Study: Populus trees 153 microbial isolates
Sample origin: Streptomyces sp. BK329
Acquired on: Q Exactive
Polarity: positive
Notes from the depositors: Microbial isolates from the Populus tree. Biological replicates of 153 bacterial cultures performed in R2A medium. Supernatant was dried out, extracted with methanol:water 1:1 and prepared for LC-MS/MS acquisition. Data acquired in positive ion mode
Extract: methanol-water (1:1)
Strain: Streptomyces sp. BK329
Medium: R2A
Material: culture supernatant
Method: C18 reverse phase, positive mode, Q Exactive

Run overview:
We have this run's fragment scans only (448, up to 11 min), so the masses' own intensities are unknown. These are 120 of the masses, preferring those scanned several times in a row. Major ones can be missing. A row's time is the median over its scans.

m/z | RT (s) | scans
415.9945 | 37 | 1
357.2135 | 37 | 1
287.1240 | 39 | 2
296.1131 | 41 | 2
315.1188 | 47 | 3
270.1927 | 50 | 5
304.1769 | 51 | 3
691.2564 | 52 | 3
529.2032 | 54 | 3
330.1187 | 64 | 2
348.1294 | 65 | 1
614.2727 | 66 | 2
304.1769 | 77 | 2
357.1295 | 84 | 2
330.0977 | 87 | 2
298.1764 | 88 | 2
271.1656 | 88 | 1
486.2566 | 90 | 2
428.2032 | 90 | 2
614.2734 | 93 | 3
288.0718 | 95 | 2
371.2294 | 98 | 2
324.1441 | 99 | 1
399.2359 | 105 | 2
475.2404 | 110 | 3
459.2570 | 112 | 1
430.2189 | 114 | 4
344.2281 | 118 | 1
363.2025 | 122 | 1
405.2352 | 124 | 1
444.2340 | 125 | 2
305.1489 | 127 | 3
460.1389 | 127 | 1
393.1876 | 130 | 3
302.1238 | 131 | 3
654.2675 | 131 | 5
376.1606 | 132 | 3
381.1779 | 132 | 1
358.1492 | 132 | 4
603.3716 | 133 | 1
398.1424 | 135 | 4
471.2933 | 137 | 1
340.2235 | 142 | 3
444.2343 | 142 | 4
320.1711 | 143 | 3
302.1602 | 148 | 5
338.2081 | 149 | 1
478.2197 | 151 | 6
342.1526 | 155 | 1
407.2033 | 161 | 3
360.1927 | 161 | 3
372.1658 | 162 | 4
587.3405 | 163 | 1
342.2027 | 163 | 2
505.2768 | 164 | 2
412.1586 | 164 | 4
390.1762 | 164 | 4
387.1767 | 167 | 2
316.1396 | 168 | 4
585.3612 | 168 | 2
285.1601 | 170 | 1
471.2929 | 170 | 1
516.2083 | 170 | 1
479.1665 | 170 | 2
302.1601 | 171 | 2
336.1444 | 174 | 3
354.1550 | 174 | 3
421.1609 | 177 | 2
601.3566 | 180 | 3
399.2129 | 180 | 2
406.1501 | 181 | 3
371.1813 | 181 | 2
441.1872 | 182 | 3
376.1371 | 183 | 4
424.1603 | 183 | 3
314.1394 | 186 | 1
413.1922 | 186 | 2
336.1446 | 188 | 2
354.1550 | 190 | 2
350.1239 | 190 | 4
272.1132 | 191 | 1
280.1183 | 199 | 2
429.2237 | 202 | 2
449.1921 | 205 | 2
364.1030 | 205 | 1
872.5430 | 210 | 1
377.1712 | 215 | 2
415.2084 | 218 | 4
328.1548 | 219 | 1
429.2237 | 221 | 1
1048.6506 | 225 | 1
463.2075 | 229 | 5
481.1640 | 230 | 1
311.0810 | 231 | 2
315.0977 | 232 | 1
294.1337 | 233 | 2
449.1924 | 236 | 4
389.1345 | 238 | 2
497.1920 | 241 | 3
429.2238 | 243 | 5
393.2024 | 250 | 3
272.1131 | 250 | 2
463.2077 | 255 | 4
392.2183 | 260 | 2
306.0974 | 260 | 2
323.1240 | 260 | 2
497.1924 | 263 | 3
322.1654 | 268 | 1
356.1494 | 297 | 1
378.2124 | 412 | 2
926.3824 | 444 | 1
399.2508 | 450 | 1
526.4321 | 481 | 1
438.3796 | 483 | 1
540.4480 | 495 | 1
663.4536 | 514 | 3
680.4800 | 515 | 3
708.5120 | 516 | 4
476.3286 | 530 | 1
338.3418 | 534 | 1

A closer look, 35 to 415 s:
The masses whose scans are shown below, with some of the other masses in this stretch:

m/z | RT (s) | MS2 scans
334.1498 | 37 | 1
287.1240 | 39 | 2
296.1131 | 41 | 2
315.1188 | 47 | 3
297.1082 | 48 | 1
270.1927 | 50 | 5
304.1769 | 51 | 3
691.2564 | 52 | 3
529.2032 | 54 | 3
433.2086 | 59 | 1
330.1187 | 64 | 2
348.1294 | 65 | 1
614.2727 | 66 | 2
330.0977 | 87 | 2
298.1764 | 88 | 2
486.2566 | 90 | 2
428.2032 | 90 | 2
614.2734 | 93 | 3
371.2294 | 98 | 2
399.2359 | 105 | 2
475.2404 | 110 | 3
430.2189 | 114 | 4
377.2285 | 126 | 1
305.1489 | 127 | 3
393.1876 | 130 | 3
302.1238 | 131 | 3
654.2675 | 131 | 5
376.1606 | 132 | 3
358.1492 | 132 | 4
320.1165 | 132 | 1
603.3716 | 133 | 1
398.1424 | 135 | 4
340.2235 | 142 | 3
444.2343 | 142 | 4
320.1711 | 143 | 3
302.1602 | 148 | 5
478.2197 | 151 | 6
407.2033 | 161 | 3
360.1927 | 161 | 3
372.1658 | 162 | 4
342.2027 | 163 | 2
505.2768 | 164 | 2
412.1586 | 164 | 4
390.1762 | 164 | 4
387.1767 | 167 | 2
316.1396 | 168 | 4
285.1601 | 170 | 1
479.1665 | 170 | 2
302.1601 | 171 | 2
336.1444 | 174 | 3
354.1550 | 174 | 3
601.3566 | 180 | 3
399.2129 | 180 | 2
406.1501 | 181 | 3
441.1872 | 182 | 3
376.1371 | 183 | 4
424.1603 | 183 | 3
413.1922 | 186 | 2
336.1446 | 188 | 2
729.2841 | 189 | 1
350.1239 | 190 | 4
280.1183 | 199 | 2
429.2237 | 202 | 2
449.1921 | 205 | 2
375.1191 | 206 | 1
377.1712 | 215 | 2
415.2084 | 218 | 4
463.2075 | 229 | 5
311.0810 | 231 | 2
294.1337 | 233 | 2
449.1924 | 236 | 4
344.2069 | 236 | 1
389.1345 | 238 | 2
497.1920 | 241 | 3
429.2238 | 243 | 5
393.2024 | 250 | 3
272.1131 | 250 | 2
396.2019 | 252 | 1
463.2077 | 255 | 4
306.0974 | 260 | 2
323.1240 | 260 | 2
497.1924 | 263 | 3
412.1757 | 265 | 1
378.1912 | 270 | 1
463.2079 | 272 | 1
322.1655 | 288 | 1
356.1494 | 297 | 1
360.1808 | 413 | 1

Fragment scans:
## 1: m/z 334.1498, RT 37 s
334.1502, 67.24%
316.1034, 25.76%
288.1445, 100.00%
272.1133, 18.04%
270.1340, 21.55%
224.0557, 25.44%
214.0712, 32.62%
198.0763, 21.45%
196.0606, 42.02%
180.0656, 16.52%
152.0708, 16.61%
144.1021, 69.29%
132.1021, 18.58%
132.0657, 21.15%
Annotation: C14H24NO8+; most likely C14H23NO8 as [M+H]+. No structure assigned. Estimated probability 0.97. Class: Carboxylic acids and derivatives.

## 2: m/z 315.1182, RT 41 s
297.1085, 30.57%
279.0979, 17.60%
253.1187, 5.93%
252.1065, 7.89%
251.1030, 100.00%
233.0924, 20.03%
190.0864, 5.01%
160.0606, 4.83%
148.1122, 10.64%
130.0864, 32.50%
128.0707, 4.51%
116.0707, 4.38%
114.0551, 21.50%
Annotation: The ion is C13H19N2O7+. Estimated probability 0.98.

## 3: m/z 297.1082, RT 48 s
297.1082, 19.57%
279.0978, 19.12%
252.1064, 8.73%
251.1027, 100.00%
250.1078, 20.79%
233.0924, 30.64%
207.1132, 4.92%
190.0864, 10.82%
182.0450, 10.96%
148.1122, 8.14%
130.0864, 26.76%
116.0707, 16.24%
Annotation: The ion is C13H17N2O6+. Estimated probability 1.00. Class: Carboxylic acids and derivatives.

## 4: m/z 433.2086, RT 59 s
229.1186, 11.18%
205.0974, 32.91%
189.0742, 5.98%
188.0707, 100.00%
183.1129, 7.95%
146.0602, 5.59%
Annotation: C21H29N4O6+; most likely C21H28N4O6 as [M+H]+. No structure assigned. Estimated probability 0.96.

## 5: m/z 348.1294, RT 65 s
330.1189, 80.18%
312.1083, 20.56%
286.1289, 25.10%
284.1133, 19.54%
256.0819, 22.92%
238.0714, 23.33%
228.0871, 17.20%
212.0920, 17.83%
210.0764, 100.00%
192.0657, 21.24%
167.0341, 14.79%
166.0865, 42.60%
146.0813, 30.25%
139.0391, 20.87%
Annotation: The ion is C14H22NO9+. Estimated probability 1.00.

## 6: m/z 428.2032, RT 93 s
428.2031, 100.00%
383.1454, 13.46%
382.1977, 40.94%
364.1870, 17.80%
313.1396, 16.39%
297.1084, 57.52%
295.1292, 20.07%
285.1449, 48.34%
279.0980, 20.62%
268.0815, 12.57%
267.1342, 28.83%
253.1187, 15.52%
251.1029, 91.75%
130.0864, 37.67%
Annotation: C19H30N3O8+; most likely C19H29N3O8 as [M+H]+. No structure assigned. Estimated probability 0.82.

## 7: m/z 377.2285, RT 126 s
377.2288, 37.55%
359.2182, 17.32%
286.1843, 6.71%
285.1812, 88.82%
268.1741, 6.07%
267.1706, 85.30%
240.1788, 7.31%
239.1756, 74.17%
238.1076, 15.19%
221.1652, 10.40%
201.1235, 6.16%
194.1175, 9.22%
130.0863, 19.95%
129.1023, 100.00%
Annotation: C17H33N2O7+; most likely C17H32N2O7 as [M+H]+. No structure assigned. Estimated probability 0.86.

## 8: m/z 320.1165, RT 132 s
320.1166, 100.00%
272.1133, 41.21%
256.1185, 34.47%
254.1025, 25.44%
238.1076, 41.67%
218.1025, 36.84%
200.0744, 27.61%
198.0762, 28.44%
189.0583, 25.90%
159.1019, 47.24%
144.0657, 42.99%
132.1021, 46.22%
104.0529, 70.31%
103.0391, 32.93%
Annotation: Ion formula probably C13H22NO6S+. Estimated probability 0.52.

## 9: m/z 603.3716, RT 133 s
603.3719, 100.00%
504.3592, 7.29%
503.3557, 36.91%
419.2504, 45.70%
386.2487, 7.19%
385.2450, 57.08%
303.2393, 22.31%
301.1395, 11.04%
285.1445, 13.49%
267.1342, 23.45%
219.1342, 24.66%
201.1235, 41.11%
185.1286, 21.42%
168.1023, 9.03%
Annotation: C27H51N6O9+; most likely C27H50N6O9 as [M+H]+. No structure assigned. Estimated probability 0.99.
Chance of each structure for C27H50N6O9 [M+H]+: NCCCCCNC(=O)CCC(=O)N(O)CCCCCNC(=O)CCC(=O)N(O)CCCCCNC(=O)CCC(=O)O (in silico) 0.12; other 0.88

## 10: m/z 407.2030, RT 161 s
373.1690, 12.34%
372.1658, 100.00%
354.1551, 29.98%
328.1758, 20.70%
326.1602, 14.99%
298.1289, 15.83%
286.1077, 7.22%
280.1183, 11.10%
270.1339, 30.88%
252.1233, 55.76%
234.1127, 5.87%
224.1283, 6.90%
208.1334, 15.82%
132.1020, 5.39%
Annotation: The ion is C17H31N2O9+. Another ion of the same compound would help confirm this. Estimated probability 0.91.

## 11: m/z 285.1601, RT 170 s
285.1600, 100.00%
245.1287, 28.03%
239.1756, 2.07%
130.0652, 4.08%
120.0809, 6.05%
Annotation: The ion is C17H21N2O2+. Estimated probability 1.00.

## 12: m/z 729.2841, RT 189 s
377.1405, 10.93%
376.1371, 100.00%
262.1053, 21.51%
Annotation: C34H46N2NaO14+; most likely C17H23NO7 as [2M+Na]+. No structure assigned. Estimated probability 0.91. Class: Carboxylic acids and derivatives. Another ion of the same compound would help confirm this.

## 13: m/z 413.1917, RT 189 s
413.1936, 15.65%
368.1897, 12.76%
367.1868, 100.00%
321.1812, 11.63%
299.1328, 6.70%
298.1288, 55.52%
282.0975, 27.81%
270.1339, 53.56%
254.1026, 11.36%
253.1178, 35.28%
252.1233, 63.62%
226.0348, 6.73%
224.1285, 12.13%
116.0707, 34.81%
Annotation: C19H29N2O8+; most likely C19H28N2O8 as [M+H]+. No structure assigned. Estimated probability 0.90. Class: Carboxylic acids and derivatives.

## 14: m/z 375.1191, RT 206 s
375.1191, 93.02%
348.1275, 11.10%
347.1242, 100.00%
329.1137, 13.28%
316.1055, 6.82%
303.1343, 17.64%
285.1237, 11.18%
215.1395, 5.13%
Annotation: Ion formula probably C18H19N2O7+. Estimated probability 0.56.

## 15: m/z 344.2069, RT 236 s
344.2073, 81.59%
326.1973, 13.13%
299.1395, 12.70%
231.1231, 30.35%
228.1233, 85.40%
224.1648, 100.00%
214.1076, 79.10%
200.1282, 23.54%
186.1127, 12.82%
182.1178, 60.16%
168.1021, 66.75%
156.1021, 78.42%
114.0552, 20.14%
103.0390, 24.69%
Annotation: C17H30NO6+; most likely C17H29NO6 as [M+H]+. No structure assigned. Estimated probability 0.87.

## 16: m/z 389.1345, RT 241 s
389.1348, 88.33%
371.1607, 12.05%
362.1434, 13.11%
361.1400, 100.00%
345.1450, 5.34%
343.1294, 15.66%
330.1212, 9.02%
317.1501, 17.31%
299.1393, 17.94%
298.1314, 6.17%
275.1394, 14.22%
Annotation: Ion formula probably C19H21N2O7+. Estimated probability 0.74.

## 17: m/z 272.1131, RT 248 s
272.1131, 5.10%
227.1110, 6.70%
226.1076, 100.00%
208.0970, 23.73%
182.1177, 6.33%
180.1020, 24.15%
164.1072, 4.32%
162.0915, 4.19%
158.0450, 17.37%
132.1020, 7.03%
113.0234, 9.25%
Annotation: C12H18NO6+; most likely C12H17NO6 as [M+H]+. No structure assigned. Estimated probability 0.95. Class: Carboxylic acids and derivatives.

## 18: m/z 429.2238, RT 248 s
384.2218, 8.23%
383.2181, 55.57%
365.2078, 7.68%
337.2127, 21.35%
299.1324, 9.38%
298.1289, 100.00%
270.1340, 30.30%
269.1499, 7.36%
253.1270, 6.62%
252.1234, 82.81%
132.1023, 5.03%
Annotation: C20H33N2O8+; most likely C20H32N2O8 as [M+H]+. No structure assigned. Estimated probability 0.98. Class: Carboxylic acids and derivatives.

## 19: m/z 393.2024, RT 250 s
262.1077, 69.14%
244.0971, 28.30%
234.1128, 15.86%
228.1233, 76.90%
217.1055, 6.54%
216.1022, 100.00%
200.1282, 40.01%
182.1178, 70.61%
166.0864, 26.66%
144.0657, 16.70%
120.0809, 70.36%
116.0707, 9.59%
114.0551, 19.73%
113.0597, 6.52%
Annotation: C20H29N2O6+; most likely C20H28N2O6 as [M+H]+. No structure assigned. Estimated probability 0.99. Class: Carboxylic acids and derivatives.

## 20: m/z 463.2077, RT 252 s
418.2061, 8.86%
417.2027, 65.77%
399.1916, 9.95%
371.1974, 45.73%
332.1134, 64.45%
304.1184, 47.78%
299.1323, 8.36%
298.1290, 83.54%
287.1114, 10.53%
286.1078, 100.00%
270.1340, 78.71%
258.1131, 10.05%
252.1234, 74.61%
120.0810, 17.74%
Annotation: C23H31N2O8+; most likely C23H30N2O8 as [M+H]+. No structure assigned. Estimated probability 0.96.

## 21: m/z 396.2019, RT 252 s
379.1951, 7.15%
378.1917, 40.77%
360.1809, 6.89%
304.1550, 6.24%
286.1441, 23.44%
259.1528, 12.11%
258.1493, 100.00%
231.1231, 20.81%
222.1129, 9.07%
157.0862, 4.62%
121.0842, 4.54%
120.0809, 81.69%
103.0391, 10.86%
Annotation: C20H30NO7+; most likely C20H29NO7 as [M+H]+. No structure assigned. Estimated probability 1.00. Class: Carboxylic acids and derivatives.

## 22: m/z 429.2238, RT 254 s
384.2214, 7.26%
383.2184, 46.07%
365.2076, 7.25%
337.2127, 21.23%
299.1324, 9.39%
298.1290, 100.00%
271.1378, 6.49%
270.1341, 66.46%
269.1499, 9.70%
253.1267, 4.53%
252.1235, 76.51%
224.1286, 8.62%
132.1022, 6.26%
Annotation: C20H33N2O8+; most likely C20H32N2O8 as [M+H]+. No structure assigned. Estimated probability 0.98. Class: Carboxylic acids and derivatives.

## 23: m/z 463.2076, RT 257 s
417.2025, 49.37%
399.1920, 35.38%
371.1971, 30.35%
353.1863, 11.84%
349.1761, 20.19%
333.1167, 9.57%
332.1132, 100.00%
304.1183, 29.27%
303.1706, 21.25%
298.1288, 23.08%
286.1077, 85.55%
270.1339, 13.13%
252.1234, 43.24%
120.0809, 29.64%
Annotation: C23H31N2O8+; most likely C23H30N2O8 as [M+H]+. No structure assigned. Estimated probability 0.95. Class: Carboxylic acids and derivatives.

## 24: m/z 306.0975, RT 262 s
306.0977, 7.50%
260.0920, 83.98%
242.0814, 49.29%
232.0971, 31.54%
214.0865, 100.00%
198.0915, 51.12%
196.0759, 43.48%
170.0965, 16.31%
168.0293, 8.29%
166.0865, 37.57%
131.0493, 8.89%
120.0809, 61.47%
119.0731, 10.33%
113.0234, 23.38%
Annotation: The ion is C15H16NO6+. Estimated probability 1.00. Class: Carboxylic acids and derivatives.

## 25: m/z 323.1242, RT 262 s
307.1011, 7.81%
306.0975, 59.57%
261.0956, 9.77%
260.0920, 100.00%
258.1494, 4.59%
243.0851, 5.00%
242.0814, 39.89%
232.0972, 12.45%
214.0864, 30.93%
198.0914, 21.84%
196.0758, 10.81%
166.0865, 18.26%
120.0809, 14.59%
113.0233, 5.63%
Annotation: C15H19N2O6+; most likely C15H15NO6 as [M+NH4]+. No structure assigned. Estimated probability 0.98. Class: Carboxylic acids and derivatives.

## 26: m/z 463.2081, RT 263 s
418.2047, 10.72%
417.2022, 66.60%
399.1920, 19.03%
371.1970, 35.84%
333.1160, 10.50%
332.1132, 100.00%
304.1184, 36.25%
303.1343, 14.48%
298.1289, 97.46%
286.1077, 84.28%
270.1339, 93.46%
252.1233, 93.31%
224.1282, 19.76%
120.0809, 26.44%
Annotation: C23H31N2O8+; most likely C23H30N2O8 as [M+H]+. No structure assigned. Estimated probability 0.96. Class: Carboxylic acids and derivatives.

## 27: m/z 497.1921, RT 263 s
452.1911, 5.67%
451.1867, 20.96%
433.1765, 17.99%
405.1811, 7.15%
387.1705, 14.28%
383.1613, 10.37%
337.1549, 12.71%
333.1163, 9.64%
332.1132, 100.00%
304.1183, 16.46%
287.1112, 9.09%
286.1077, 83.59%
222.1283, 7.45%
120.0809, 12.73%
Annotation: Ion formula probably C26H29N2O8+. Estimated probability 0.80.

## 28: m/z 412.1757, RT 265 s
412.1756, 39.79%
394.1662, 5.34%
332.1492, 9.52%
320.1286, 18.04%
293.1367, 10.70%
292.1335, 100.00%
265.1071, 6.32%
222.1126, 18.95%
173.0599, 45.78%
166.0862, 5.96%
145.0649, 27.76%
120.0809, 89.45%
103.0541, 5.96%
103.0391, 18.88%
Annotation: The ion is C23H26NO6+. Estimated probability 0.91.

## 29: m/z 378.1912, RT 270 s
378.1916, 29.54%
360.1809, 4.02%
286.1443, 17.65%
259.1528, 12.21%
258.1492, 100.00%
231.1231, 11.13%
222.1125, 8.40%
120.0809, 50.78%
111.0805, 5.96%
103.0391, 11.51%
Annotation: The ion is C20H28NO6+. Estimated probability 0.99.

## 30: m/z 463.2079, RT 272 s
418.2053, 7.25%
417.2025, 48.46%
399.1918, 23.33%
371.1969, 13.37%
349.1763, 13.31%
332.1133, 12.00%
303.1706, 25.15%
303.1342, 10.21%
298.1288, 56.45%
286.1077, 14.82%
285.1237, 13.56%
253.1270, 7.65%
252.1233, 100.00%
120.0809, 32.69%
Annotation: C23H31N2O8+; most likely C23H30N2O8 as [M+H]+. No structure assigned. Estimated probability 0.95. Class: Carboxylic acids and derivatives.

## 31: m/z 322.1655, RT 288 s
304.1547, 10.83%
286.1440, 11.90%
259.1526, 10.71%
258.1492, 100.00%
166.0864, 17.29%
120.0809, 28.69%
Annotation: C17H24NO5+; most likely C17H23NO5 as [M+H]+. No structure assigned. Estimated probability 0.99.

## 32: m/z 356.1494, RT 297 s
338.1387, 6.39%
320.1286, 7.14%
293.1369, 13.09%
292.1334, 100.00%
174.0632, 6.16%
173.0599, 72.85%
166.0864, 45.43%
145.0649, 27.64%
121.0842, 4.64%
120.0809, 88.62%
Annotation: C20H22NO5+; most likely C20H21NO5 as [M+H]+. No structure assigned. Estimated probability 1.00.
Chance of each structure for C20H21NO5 [M+H]+: O=C(O)CC(Cc1ccccc1)C(=O)NC(Cc1ccccc1)C(=O)O (in silico) 0.07; O=C(CC(Cc1ccccc1)C(=O)O)NC(Cc1ccccc1)C(=O)O (in silico) 0.05; other 0.88

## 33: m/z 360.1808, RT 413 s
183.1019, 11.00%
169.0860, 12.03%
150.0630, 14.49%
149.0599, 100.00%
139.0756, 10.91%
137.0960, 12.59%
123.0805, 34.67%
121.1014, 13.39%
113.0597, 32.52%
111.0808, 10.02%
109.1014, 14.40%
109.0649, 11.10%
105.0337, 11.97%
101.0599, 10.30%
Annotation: The ion is C20H26NO5+. Estimated probability 0.99.

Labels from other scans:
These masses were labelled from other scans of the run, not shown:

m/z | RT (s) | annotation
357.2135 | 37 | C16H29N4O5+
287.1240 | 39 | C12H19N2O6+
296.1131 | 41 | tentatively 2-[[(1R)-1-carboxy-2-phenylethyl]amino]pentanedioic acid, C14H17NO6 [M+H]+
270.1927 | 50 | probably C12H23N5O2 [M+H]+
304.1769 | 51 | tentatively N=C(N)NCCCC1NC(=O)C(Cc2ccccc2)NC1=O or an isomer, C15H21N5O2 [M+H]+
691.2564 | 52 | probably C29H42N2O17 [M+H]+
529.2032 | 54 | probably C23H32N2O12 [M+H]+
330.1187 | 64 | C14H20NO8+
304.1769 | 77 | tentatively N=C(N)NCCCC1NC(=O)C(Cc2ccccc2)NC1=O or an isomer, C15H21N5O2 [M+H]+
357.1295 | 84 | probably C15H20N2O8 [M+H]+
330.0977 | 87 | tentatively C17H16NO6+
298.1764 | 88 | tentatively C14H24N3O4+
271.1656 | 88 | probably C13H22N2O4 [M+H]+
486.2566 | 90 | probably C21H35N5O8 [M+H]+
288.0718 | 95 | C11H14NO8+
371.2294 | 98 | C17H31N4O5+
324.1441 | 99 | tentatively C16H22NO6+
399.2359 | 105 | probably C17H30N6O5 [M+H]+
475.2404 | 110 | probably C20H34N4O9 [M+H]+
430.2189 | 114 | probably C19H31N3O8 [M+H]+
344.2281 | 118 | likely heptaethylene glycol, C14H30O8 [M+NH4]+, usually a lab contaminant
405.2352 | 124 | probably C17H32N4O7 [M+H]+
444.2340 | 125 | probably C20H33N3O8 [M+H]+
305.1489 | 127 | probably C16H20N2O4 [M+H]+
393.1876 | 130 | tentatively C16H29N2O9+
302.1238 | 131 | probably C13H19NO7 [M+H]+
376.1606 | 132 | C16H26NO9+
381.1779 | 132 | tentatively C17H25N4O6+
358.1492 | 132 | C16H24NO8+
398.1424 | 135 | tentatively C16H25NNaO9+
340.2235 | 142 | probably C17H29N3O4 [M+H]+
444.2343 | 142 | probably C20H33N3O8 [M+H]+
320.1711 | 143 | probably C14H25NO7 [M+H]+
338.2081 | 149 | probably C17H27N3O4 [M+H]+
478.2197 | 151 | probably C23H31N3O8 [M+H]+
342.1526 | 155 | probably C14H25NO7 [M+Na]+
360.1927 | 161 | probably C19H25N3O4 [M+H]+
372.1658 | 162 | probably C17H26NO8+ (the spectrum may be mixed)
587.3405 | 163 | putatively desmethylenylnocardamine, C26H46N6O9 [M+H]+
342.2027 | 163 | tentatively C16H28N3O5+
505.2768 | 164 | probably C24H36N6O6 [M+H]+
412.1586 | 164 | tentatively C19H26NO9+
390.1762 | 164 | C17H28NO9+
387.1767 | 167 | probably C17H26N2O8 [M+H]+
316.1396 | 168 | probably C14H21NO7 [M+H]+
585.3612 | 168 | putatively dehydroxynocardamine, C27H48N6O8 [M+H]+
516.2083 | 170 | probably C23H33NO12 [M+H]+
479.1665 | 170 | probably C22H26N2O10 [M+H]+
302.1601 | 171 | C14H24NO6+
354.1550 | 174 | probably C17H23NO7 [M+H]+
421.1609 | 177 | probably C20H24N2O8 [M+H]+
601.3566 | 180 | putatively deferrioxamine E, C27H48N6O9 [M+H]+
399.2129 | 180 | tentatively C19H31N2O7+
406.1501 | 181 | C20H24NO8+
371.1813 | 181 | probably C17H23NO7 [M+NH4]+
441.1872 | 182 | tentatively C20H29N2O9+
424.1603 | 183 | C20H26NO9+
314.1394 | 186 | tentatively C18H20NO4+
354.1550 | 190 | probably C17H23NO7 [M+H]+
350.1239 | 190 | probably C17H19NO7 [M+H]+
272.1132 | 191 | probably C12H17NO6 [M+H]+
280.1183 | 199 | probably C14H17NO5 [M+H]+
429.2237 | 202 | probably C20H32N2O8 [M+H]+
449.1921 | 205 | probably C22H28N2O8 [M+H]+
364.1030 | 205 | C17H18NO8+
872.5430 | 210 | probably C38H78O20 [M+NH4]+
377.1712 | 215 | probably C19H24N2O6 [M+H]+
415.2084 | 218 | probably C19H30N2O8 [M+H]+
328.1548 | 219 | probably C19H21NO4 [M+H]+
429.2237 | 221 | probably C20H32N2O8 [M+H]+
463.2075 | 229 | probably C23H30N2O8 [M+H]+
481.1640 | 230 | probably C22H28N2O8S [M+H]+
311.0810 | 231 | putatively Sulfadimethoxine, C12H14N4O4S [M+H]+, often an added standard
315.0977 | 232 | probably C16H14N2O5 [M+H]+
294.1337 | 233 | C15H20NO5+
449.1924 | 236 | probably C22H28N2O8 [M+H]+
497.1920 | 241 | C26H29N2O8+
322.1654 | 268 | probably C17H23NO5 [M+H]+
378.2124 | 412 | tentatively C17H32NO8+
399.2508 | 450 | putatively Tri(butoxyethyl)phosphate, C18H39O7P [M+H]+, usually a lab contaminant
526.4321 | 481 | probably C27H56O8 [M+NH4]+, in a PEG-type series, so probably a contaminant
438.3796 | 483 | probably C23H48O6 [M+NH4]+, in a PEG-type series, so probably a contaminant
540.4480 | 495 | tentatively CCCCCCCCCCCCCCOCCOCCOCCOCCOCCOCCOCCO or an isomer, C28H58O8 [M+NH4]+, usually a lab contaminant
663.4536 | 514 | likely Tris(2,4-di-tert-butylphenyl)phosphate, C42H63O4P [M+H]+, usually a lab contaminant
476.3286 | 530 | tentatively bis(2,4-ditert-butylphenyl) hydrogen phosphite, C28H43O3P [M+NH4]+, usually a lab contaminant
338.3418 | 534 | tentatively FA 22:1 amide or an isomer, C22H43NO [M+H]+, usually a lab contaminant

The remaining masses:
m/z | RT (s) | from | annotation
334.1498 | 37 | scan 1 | probably C14H23NO8 [M+H]+
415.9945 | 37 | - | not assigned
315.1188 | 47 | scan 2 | C13H19N2O7+
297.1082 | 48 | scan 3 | C13H17N2O6+
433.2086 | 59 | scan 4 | probably C21H28N4O6 [M+H]+
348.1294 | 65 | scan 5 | C14H22NO9+
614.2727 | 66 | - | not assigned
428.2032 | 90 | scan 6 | probably C19H29N3O8 [M+H]+
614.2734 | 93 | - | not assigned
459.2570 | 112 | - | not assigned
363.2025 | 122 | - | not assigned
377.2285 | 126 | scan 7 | probably C17H32N2O7 [M+H]+
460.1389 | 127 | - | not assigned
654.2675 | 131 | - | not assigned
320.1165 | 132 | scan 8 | tentatively C13H22NO6S+
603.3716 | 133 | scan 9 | probably C27H50N6O9 [M+H]+
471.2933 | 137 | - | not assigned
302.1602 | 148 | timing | probably [M+H-H2O]+ of the molecule that gives 320.1711 (C14H25NO7)
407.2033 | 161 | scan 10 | probably C17H31N2O9+
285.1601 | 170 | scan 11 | C17H21N2O2+
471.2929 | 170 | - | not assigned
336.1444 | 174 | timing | probably [M+H-H2O]+ of the molecule that gives 354.1550 (C17H23NO7)
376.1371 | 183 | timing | probably [M+Na]+ of the molecule that gives 371.1813 (C17H23NO7)
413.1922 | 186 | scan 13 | probably C19H28N2O8 [M+H]+
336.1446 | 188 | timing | probably [M+H-H2O]+ of the molecule that gives 354.1550 (C17H23NO7)
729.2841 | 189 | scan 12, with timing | probably [2M+Na]+ of the molecule that gives 354.1550 (C17H23NO7)
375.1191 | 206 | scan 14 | tentatively C18H19N2O7+
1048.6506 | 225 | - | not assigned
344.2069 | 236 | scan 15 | probably C17H29NO6 [M+H]+
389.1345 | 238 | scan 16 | tentatively C19H21N2O7+
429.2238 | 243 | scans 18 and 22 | probably C20H32N2O8 [M+H]+
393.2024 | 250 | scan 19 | probably C20H28N2O6 [M+H]+
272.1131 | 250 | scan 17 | probably C12H17NO6 [M+H]+
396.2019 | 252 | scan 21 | probably C20H29NO7 [M+H]+
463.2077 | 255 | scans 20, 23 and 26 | probably C23H30N2O8 [M+H]+
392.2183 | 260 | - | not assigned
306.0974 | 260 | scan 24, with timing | probably [M+H]+ of the molecule that gives 323.1240 (C15H15NO6)
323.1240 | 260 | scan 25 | probably C15H15NO6 [M+NH4]+
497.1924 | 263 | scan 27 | tentatively C26H29N2O8+
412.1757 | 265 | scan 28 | C23H26NO6+
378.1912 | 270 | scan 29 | C20H28NO6+
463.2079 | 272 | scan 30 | probably C23H30N2O8 [M+H]+
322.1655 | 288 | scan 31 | probably C17H23NO5 [M+H]+
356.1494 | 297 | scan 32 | probably C20H21NO5 [M+H]+
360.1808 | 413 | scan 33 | C20H26NO5+
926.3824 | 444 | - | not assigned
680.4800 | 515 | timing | probably [M+NH4]+ of the molecule that gives 663.4536 (likely Tris(2,4-di-tert-butylphenyl)phosphate), usually a lab contaminant
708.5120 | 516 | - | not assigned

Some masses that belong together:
- At 143 s, 2 masses probably come from one molecule, C14H25NO7: 320.1711 [M+H]+ and 302.1602 [M+H-H2O]+.
- At 174 s, 2 masses probably come from one molecule, C17H23NO7: 354.1550 [M+H]+ and 336.1444 [M+H-H2O]+.
- At 181 s, 2 masses probably come from one molecule, C17H23NO7: 371.1813 [M+NH4]+ and 376.1371 [M+Na]+.
- At 190 s, 3 masses probably come from one molecule, C17H23NO7: 354.1550 [M+H]+, 336.1446 [M+H-H2O]+ and 729.2841 [2M+Na]+.
- At 260 s, 2 masses probably come from one molecule, C15H15NO6: 323.1240 [M+NH4]+ and 306.0974 [M+H]+.
- At 514 s, 2 masses probably come from one molecule, likely Tris(2,4-di-tert-butylphenyl)phosphate (C42H63O4P), usually a lab contaminant: 663.4536 [M+H]+ and 680.4800 [M+NH4]+.